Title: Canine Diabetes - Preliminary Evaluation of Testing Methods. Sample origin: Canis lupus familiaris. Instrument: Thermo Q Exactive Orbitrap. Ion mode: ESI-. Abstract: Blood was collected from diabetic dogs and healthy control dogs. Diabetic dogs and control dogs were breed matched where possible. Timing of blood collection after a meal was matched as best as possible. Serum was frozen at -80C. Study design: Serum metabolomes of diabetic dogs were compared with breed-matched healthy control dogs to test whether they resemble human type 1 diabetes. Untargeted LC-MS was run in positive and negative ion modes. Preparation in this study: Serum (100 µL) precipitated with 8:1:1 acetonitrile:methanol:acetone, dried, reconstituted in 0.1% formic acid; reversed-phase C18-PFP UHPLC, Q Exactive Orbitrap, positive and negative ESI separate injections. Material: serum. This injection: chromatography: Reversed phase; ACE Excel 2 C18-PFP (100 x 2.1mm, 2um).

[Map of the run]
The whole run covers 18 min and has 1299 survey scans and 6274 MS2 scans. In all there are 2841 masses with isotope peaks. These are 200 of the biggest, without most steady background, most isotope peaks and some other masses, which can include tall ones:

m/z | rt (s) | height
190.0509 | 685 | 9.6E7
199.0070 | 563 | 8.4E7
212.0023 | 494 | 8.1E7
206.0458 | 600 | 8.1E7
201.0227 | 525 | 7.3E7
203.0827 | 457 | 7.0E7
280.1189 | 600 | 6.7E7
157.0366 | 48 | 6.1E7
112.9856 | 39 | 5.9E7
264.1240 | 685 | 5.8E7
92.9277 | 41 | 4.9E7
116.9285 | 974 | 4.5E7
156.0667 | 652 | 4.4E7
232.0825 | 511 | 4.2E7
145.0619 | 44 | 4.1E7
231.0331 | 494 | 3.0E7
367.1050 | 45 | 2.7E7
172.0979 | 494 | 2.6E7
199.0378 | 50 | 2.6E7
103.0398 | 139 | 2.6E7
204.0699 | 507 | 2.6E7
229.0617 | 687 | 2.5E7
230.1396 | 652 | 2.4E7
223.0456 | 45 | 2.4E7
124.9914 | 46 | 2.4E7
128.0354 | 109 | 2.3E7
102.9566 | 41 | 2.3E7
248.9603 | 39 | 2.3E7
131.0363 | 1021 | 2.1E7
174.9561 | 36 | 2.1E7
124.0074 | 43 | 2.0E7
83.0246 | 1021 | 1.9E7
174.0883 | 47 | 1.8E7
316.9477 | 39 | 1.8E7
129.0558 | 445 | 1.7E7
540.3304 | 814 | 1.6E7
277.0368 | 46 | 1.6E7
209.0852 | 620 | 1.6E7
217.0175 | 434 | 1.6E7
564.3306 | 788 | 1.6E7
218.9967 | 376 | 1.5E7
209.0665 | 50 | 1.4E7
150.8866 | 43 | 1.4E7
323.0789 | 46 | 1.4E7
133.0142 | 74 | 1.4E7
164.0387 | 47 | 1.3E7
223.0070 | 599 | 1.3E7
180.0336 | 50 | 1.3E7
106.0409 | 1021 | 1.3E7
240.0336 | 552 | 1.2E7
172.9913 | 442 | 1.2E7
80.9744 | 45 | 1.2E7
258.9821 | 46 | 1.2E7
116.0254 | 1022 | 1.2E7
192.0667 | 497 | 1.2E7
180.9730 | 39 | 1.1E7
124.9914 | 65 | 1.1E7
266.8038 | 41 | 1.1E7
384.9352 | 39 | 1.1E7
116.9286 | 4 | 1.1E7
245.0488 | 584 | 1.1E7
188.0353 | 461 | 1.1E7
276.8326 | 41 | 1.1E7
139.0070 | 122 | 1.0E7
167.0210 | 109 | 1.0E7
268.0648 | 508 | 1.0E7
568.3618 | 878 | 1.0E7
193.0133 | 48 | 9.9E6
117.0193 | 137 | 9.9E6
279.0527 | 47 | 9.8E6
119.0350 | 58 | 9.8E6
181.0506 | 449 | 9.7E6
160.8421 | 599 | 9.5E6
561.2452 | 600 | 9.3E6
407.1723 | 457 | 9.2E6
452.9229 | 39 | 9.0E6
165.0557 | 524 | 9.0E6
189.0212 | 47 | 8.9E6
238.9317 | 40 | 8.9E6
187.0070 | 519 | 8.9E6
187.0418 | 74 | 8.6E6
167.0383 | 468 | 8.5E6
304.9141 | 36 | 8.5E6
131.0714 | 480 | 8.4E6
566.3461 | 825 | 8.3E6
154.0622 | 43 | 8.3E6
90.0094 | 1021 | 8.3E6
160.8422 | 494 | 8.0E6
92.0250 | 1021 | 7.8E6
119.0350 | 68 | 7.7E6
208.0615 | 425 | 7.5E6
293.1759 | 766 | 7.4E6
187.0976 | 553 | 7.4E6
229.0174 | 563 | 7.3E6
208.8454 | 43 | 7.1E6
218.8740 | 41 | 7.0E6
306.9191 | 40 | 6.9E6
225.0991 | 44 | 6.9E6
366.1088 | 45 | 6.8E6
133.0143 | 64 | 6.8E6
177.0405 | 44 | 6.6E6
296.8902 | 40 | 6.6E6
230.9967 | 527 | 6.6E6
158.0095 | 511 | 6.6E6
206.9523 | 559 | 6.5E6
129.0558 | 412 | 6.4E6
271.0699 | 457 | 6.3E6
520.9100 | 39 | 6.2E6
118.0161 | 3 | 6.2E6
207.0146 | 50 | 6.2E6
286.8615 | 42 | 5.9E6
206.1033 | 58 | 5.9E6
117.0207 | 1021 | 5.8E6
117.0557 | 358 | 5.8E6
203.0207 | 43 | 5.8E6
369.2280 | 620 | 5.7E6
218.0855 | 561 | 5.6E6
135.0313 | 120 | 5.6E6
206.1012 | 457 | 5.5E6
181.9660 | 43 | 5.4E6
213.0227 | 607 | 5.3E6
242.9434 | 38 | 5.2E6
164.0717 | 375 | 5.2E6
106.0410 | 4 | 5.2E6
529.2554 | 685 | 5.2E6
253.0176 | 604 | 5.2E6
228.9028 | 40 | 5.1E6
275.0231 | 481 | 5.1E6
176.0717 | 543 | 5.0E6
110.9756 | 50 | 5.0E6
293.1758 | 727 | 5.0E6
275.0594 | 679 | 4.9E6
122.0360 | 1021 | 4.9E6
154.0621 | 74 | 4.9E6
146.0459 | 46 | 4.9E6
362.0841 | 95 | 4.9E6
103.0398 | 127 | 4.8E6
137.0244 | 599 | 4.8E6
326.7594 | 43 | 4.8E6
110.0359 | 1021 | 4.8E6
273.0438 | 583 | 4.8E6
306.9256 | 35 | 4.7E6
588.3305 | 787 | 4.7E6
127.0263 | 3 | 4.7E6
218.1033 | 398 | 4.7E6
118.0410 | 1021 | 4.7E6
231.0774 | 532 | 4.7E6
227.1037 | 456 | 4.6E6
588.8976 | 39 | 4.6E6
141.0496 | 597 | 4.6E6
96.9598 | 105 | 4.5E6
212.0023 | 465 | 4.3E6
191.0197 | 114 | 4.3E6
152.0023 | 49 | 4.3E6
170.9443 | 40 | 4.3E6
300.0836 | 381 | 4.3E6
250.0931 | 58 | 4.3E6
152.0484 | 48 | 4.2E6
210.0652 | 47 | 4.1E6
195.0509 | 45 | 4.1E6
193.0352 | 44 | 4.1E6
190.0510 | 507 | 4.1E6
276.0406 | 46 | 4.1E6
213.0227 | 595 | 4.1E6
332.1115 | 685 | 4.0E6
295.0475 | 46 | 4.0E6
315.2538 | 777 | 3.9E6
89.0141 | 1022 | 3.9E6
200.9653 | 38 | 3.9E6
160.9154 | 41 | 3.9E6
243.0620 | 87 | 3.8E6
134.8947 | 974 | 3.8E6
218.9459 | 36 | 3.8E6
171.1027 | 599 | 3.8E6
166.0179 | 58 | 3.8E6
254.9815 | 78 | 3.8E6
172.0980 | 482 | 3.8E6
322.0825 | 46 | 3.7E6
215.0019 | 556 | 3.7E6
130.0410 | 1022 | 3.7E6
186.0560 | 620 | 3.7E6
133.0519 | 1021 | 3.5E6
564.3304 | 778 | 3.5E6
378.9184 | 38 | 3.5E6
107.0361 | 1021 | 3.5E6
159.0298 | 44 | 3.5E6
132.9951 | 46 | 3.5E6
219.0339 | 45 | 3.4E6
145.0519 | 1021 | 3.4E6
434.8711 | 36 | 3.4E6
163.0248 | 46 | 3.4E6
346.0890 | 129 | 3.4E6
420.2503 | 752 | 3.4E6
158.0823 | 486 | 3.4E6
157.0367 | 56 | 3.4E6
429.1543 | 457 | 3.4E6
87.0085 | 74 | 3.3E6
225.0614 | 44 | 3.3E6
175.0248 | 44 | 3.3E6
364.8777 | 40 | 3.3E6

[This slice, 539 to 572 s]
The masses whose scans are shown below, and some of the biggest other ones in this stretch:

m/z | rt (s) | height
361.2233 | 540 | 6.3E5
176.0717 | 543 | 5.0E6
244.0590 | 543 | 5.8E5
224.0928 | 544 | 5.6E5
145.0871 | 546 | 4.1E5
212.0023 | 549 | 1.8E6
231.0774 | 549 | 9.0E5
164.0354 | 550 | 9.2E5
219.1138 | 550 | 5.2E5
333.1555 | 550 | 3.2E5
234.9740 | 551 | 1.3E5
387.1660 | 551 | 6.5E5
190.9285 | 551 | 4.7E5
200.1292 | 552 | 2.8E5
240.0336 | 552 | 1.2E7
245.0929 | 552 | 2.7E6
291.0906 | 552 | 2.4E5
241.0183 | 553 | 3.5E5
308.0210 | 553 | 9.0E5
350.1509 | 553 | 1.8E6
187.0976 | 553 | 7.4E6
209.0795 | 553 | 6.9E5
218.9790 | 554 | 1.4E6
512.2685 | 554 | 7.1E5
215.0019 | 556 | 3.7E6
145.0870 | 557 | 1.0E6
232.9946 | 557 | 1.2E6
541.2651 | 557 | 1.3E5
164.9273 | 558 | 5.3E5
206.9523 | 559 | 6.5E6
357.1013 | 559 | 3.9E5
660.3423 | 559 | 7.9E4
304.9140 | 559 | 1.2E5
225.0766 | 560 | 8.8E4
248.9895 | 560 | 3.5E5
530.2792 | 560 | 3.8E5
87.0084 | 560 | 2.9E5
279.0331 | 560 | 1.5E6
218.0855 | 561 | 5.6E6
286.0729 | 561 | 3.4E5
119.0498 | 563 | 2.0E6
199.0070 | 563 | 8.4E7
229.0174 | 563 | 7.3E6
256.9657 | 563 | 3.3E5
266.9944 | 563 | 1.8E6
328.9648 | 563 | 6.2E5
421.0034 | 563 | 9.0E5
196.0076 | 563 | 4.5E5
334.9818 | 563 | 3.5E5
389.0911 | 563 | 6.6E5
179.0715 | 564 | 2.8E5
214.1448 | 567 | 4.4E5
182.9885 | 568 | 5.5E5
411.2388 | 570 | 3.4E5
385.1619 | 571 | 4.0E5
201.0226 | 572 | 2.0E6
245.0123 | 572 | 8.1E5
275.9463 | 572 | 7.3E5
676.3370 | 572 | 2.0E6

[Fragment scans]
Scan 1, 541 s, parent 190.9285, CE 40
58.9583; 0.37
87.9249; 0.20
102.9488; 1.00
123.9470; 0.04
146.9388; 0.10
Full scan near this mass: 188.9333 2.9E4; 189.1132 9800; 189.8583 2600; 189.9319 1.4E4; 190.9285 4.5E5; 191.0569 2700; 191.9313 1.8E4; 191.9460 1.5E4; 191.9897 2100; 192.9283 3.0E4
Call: Likely inorganic or metal-containing ion.

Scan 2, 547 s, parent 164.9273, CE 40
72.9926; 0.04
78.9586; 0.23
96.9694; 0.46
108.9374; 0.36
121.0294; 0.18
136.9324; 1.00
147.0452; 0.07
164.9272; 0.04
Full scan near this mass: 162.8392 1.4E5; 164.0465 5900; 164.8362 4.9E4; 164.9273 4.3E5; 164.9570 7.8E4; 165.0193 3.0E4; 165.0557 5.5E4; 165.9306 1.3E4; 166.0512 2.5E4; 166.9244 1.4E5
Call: Likely inorganic or metal-containing ion.

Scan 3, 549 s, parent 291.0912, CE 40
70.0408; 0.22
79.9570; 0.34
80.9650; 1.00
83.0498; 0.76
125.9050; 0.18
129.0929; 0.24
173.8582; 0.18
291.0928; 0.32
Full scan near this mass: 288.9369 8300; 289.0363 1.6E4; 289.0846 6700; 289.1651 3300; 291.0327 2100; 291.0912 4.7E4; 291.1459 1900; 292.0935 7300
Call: Ion C12H19O6S-, likely [M-H]- of C12H20O6S; structure open.
Peak assignments:
- 80.9650: HO3S-
- 83.0498: C5H7O-
- 129.0929: C7H13O2-
- 291.0928: precursor

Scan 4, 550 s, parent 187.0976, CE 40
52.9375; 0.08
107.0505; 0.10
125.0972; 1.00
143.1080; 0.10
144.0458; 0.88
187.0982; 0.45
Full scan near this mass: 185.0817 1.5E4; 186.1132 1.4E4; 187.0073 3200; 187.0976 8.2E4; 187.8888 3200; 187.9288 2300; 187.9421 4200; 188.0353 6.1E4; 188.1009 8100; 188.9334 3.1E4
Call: Ion C9H15O4-, likely [M-H]- of C9H16O4; structure open.
Peak assignments:
- 107.0505: C7H7O-
- 125.0972: C8H13O-
- 143.1080: C8H15O2-
- 187.0982: precursor

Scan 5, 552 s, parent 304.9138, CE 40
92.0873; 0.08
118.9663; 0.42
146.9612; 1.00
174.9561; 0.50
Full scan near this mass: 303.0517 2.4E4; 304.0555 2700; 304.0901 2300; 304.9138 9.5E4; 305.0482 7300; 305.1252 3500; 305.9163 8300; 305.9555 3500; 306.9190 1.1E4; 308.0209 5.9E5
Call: Likely inorganic or metal-containing ion.

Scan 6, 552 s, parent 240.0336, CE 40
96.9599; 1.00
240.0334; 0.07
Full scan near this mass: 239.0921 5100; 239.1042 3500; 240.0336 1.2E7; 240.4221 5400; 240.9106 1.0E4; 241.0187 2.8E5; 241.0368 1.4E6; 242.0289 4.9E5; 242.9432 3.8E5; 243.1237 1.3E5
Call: Ion C10H10NO4S-, likely [M-H]- of C10H11NO4S; structure open.
Peak assignments:
- 96.9599: HO4S-
- 240.0334: precursor
Structure candidates for C10H11NO4S [M-H]-, most likely first:
- 11% O=S(=O)(O)OCCc1c[nH]c2ccccc12 (in silico)
- 5% O=S(=O)(O)OCCc1cc2ccccc2[nH]1 (in silico)
- 84% other

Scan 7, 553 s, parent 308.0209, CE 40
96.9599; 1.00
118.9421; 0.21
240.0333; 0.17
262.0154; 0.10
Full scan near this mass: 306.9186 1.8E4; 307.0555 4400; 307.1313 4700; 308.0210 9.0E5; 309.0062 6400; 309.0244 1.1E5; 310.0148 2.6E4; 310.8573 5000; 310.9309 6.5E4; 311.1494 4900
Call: Appears at about the same time as scan 6, and together they fit one molecule, C10H11NO4S, as [M-H]- there and [M-H+HCOONa]- here. The ion is then C11H11NNaO6S-.
Peak assignments:
- 96.9599: HO4S-
- 240.0333: C10H10NO4S-
- 262.0154: C10H9NNaO4S-

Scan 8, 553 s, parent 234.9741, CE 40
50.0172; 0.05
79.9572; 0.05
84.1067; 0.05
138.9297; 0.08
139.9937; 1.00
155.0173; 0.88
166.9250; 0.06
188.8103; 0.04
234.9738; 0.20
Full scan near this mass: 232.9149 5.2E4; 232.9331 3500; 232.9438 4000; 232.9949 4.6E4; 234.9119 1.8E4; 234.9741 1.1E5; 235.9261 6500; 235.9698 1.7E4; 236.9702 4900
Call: Ion C7H7O5S2-, likely [M-H]- of C7H8O5S2; structure open. Likely class: Organic sulfuric acids and derivatives.
Peak assignments:
- 139.9937: C6H4O2S-•
- 155.0173: C7H7O2S-
- 234.9738: precursor

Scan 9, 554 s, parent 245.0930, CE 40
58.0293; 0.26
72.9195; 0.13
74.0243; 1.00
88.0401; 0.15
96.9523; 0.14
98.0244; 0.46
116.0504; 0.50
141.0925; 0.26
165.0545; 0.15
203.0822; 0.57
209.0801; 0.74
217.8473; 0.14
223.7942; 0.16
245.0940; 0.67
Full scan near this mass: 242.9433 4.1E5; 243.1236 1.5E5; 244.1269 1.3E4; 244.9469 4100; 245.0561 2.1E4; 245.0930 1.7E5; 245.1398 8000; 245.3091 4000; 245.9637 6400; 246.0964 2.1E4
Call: Likely N-Acetyltryptophan, CC(=O)NC(Cc1c[nH]c2ccccc12)C(=O)O (C13H14N2O3, [M-H]-).
Peak assignments:
- 58.0293: C2H4NO-
- 74.0243: C2H4NO2- glycinate
- 88.0401: C3H6NO2-
- 98.0244: C4H4NO2-
- 116.0504: C8H6N-
- 203.0822: C11H11N2O2-
- 245.0940: precursor
Structure candidates for C13H14N2O3 [M-H]-, most likely first:
- 71% N-Acetyltryptophan, CC(=O)NC(Cc1c[nH]c2ccccc12)C(=O)O
- 29% other

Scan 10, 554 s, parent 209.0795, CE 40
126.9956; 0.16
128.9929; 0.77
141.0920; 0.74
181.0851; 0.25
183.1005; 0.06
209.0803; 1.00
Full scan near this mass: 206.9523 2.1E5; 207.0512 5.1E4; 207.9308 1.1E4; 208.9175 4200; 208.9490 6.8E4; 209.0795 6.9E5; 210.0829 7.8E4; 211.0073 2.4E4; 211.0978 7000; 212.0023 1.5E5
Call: Appears at about the same time as scan 4, and together they fit one molecule, C9H16O4, as [M-H]- there and [M+Na-2H]- here. That would make the ion C9H14NaO4-.
Peak assignments:
- 141.0920: C8H13O2-
- 181.0851: C8H14NaO3-
- 209.0803: precursor

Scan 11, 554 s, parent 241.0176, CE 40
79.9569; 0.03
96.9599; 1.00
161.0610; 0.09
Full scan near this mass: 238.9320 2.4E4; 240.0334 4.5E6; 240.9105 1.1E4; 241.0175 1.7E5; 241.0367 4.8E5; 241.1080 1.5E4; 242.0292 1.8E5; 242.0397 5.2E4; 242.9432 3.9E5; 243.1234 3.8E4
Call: Ion C10H9O5S-, likely [M-H]- of C10H10O5S; structure open. The spectrum may be mixed.
Peak assignments:
- 96.9599: HO4S-
- 161.0610: C10H9O2-
Structure candidates for C10H10O5S [M-H]-, most likely first:
- 14% {[(3E)-2-oxo-4-phenylbut-3-en-1-yl]oxy}sulfonic acid, O=C(C=Cc1ccccc1)COS(=O)(=O)O
- 86% other

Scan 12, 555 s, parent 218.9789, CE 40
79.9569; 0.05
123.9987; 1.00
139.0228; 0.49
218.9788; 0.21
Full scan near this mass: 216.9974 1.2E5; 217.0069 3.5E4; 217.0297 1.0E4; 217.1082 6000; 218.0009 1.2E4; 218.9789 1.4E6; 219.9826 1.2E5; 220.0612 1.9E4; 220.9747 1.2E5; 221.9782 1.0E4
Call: Ion formula probably C7H7O4S2-.
Peak assignments:
- 123.9987: C6H4OS-•
- 139.0228: C7H7OS-
- 218.9788: precursor

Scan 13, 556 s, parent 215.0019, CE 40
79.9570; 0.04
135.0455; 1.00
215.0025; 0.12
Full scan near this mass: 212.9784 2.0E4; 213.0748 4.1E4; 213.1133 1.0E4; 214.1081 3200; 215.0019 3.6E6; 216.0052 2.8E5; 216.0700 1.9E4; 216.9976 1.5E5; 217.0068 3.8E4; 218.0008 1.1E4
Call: Ion C8H7O5S-, likely [M-H]- of C8H8O5S; structure open.
Peak assignments:
- 135.0455: C8H7O2-
- 215.0025: precursor
Structure candidates for C8H8O5S [M-H]-, most likely first:
- 21% (5-ethenyl-2-hydroxyphenyl)oxidanesulfonic acid, C=Cc1ccc(O)c(OS(=O)(=O)O)c1
- 5% (4-ethenyl-2-hydroxyphenyl) hydrogen sulfate, C=Cc1ccc(OS(=O)(=O)O)c(O)c1 (in silico)
- 74% other

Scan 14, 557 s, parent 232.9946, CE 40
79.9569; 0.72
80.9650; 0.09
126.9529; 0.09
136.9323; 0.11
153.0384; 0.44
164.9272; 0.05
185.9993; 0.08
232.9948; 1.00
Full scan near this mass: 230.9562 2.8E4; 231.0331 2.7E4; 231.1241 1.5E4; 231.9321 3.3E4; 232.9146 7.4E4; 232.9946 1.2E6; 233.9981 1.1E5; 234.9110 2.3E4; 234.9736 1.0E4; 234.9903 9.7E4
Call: Ion C8H9O4S2-, likely [M-H]- of C8H10O4S2; structure open.
Peak assignments:
- 80.9650: HO3S-
- 126.9529: CH3O3S2-
- 153.0384: C8H9OS-
- 185.9993: C7H6O4S-•
- 232.9948: precursor
Structure candidates for C8H10O4S2 [M-H]-, most likely first:
- 5% O=S(=O)(O)Oc1ccc(CCS)cc1 (in silico)
- 3% CSCc1ccc(OS(=O)(=O)O)cc1 (in silico)
- 3% CSCc1ccccc1OS(=O)(=O)O (in silico)
- 89% other

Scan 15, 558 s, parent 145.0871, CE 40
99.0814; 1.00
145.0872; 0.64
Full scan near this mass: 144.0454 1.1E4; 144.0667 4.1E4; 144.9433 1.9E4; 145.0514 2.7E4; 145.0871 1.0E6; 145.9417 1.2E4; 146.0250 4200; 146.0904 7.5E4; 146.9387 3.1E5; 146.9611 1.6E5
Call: Composition C7H13O3-; not identified further.
Peak assignments:
- 99.0814: C6H11O-
- 145.0872: precursor

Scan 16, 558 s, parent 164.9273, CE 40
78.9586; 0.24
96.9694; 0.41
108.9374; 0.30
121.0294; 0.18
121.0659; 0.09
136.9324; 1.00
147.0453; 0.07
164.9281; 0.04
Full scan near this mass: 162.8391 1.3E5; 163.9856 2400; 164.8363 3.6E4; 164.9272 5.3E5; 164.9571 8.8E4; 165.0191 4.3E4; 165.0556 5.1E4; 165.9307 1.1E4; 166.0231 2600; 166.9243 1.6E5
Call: Likely inorganic or metal-containing ion.

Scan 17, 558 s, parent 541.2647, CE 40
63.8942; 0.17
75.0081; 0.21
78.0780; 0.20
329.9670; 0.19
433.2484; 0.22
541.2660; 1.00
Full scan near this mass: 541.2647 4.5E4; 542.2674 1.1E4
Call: Composition C27H41O11-; not identified further. A better scan would help confirm this.

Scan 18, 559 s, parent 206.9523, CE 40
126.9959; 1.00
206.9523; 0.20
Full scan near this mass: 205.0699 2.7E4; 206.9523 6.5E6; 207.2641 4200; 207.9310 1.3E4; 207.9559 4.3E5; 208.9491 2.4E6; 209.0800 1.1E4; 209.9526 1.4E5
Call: Ion C6H4ClO4S-, likely [M-H]- of C6H5ClO4S; structure open.
Peak assignments:
- 126.9959: C6H4ClO-
- 206.9523: precursor

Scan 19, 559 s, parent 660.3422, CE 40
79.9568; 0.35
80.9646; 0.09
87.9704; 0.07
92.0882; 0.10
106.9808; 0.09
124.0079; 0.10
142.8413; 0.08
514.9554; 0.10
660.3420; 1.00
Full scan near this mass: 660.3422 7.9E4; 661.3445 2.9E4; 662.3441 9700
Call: Ion C32H54NO11S-, likely [M-H]- of C32H55NO11S; structure open.
Peak assignments:
- 80.9646: HO3S-
- 106.9808: C2H3O3S-
- 124.0079: C2H6NO3S-
- 660.3420: precursor
Structure candidates for C32H55NO11S [M-H]-, most likely first:
- 13% CC(CCC(=O)NCCS(=O)(=O)O)C1CCC2C3C(O)CC4CC(OC5OC(CO)C(O)C(O)C5O)CCC4(C)C3CCC12C (in silico)
- 5% CC(CCC(=O)NCCS(=O)(=O)O)C1CCC2C3CCC4CC(OC5OC(CO)C(O)C(O)C5O)CCC4(C)C3CC(O)C12C (in silico)
- 82% other

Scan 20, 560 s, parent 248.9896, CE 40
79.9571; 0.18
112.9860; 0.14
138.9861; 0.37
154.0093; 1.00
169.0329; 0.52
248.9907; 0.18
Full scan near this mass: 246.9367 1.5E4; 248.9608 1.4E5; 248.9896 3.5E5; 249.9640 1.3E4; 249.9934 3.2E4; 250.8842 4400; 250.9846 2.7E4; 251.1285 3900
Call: Ion C8H9O5S2-, likely [M-H]- of C8H10O5S2; structure open. Likely class: Organic sulfuric acids and derivatives.
Peak assignments:
- 154.0093: C7H6O2S-•
- 169.0329: C8H9O2S-
- 248.9907: precursor

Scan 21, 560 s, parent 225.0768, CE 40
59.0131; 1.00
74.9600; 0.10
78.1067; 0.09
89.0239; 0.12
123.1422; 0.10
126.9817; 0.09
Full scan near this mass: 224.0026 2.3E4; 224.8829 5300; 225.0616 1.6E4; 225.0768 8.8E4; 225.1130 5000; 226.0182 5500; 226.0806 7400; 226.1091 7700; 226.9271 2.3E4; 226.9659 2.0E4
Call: Ion C11H13O5-, likely [M-H]- of C11H14O5; structure open.
Peak assignments:
- 59.0131: C2H3O2-
- 89.0239: C3H5O3-

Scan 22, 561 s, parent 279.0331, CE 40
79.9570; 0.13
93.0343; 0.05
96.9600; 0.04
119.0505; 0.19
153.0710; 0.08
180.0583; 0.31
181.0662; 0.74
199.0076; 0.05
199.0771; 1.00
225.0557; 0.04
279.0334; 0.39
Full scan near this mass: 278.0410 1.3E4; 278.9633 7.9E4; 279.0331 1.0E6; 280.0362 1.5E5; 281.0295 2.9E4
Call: Ion C13H11O5S-, likely [M-H]- of C13H12O5S; structure open.
Peak assignments:
- 93.0343: C6H5O-
- 119.0505: C8H7O-
- 153.0710: C12H9-
- 180.0583: C13H8O-•
- 181.0662: C13H9O-
- 199.0076: C8H7O4S-
- 199.0771: C13H11O2-
- 279.0334: precursor
Structure candidates for C13H12O5S [M-H]-, most likely first:
- 17% O=S(=O)(O)Oc1ccc(C(O)c2ccccc2)cc1 (in silico)
- 83% other

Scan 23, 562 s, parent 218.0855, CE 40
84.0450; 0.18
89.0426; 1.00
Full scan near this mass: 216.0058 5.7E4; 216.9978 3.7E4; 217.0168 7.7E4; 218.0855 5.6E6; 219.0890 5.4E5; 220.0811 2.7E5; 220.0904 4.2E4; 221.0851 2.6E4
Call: Ion C9H16NO3S-, likely [M-H]- of C9H17NO3S; structure open.
Peak assignments:
- 84.0450: C4H6NO-
- 89.0426: C4H9S-

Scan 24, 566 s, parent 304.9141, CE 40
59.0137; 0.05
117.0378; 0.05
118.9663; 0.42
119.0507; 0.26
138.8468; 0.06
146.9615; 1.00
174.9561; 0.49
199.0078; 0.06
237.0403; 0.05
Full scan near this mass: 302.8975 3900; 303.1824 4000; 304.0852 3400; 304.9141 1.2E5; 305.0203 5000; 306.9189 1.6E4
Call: Likely inorganic or metal-containing ion.

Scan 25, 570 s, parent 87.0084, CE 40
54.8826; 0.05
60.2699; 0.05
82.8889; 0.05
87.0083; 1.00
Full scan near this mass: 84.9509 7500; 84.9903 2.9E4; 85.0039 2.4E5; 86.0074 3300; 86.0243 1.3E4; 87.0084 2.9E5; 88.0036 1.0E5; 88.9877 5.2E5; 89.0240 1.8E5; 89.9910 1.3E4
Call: Composition C3H3O3-; not identified further. Possibly formed in the source.

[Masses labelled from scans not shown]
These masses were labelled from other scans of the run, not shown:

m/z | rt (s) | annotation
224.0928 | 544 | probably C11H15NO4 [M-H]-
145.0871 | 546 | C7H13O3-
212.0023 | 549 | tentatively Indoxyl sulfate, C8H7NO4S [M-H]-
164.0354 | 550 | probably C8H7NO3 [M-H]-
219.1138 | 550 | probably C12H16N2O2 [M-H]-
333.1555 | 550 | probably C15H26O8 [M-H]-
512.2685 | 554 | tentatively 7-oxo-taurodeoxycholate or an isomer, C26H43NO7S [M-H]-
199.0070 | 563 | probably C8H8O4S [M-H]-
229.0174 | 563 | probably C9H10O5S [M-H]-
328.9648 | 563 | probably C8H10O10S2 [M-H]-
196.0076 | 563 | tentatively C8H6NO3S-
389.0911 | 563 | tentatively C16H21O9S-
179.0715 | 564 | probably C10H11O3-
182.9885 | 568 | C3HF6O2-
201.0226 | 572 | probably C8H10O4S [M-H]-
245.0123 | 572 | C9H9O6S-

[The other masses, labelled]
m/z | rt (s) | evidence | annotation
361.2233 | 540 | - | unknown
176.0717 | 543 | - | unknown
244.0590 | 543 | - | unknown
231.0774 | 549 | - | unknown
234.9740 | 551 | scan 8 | probably C7H8O5S2 [M-H]-
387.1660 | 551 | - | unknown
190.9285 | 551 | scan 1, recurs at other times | probably an inorganic or metal-containing ion (perhaps background, or a peak's tail)
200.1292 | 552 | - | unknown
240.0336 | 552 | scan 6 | probably C10H11NO4S [M-H]-
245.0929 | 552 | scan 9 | likely N-Acetyltryptophan, C13H14N2O3 [M-H]-
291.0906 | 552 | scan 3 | probably C12H20O6S [M-H]-
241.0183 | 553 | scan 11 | probably C10H10O5S [M-H]- (the spectrum may be mixed)
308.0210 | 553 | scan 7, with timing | probably [M-H+HCOONa]- of the molecule that gives 240.0336 (C10H11NO4S)
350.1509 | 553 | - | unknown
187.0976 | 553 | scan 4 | probably C9H16O4 [M-H]-
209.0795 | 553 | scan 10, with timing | probably [M+Na-2H]- of the molecule that gives 187.0976 (C9H16O4)
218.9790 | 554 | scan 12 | tentatively C7H7O4S2-
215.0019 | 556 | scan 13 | probably C8H8O5S [M-H]-
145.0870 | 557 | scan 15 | C7H13O3-
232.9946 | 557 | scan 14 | probably C8H10O4S2 [M-H]-
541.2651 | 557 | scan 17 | probably C27H41O11-
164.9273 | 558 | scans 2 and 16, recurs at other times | probably an inorganic or metal-containing ion (perhaps background, or a peak's tail)
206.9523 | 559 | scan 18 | probably C6H5ClO4S [M-H]-
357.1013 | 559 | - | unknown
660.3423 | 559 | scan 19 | probably C32H55NO11S [M-H]-
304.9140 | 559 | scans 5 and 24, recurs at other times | probably an inorganic or metal-containing ion (perhaps background, or a peak's tail)
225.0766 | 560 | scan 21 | probably C11H14O5 [M-H]-
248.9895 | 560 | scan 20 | probably C8H10O5S2 [M-H]-
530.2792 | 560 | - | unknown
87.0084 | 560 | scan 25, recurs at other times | probably C3H3O3- (perhaps background, or a peak's tail)
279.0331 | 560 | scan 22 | probably C13H12O5S [M-H]-
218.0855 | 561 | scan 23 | probably C9H17NO3S [M-H]-
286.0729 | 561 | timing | probably [M-H+HCOONa]- of the molecule that gives 218.0855 (C9H17NO3S)
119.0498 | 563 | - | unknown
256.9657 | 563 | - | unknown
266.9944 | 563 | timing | probably [M-H+HCOONa]- of the molecule that gives 199.0070 (C8H8O4S)
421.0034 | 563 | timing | probably [2M+Na-2H]- of the molecule that gives 199.0070 (C8H8O4S)
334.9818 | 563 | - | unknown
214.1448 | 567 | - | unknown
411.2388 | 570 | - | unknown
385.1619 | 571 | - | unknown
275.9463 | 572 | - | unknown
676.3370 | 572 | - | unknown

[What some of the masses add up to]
- At 552 s, 2 masses probably come from one molecule, C10H11NO4S: 240.0336 [M-H]- and 308.0210 [M-H+HCOONa]-.
- At 553 s, 2 masses probably come from one molecule, C9H16O4: 187.0976 [M-H]- and 209.0795 [M+Na-2H]-.
- At 561 s, 2 masses probably come from one molecule, C9H17NO3S: 218.0855 [M-H]- and 286.0729 [M-H+HCOONa]-.
- At 563 s, 3 masses probably come from one molecule, C8H8O4S: 199.0070 [M-H]-, 266.9944 [M-H+HCOONa]- and 421.0034 [2M+Na-2H]-.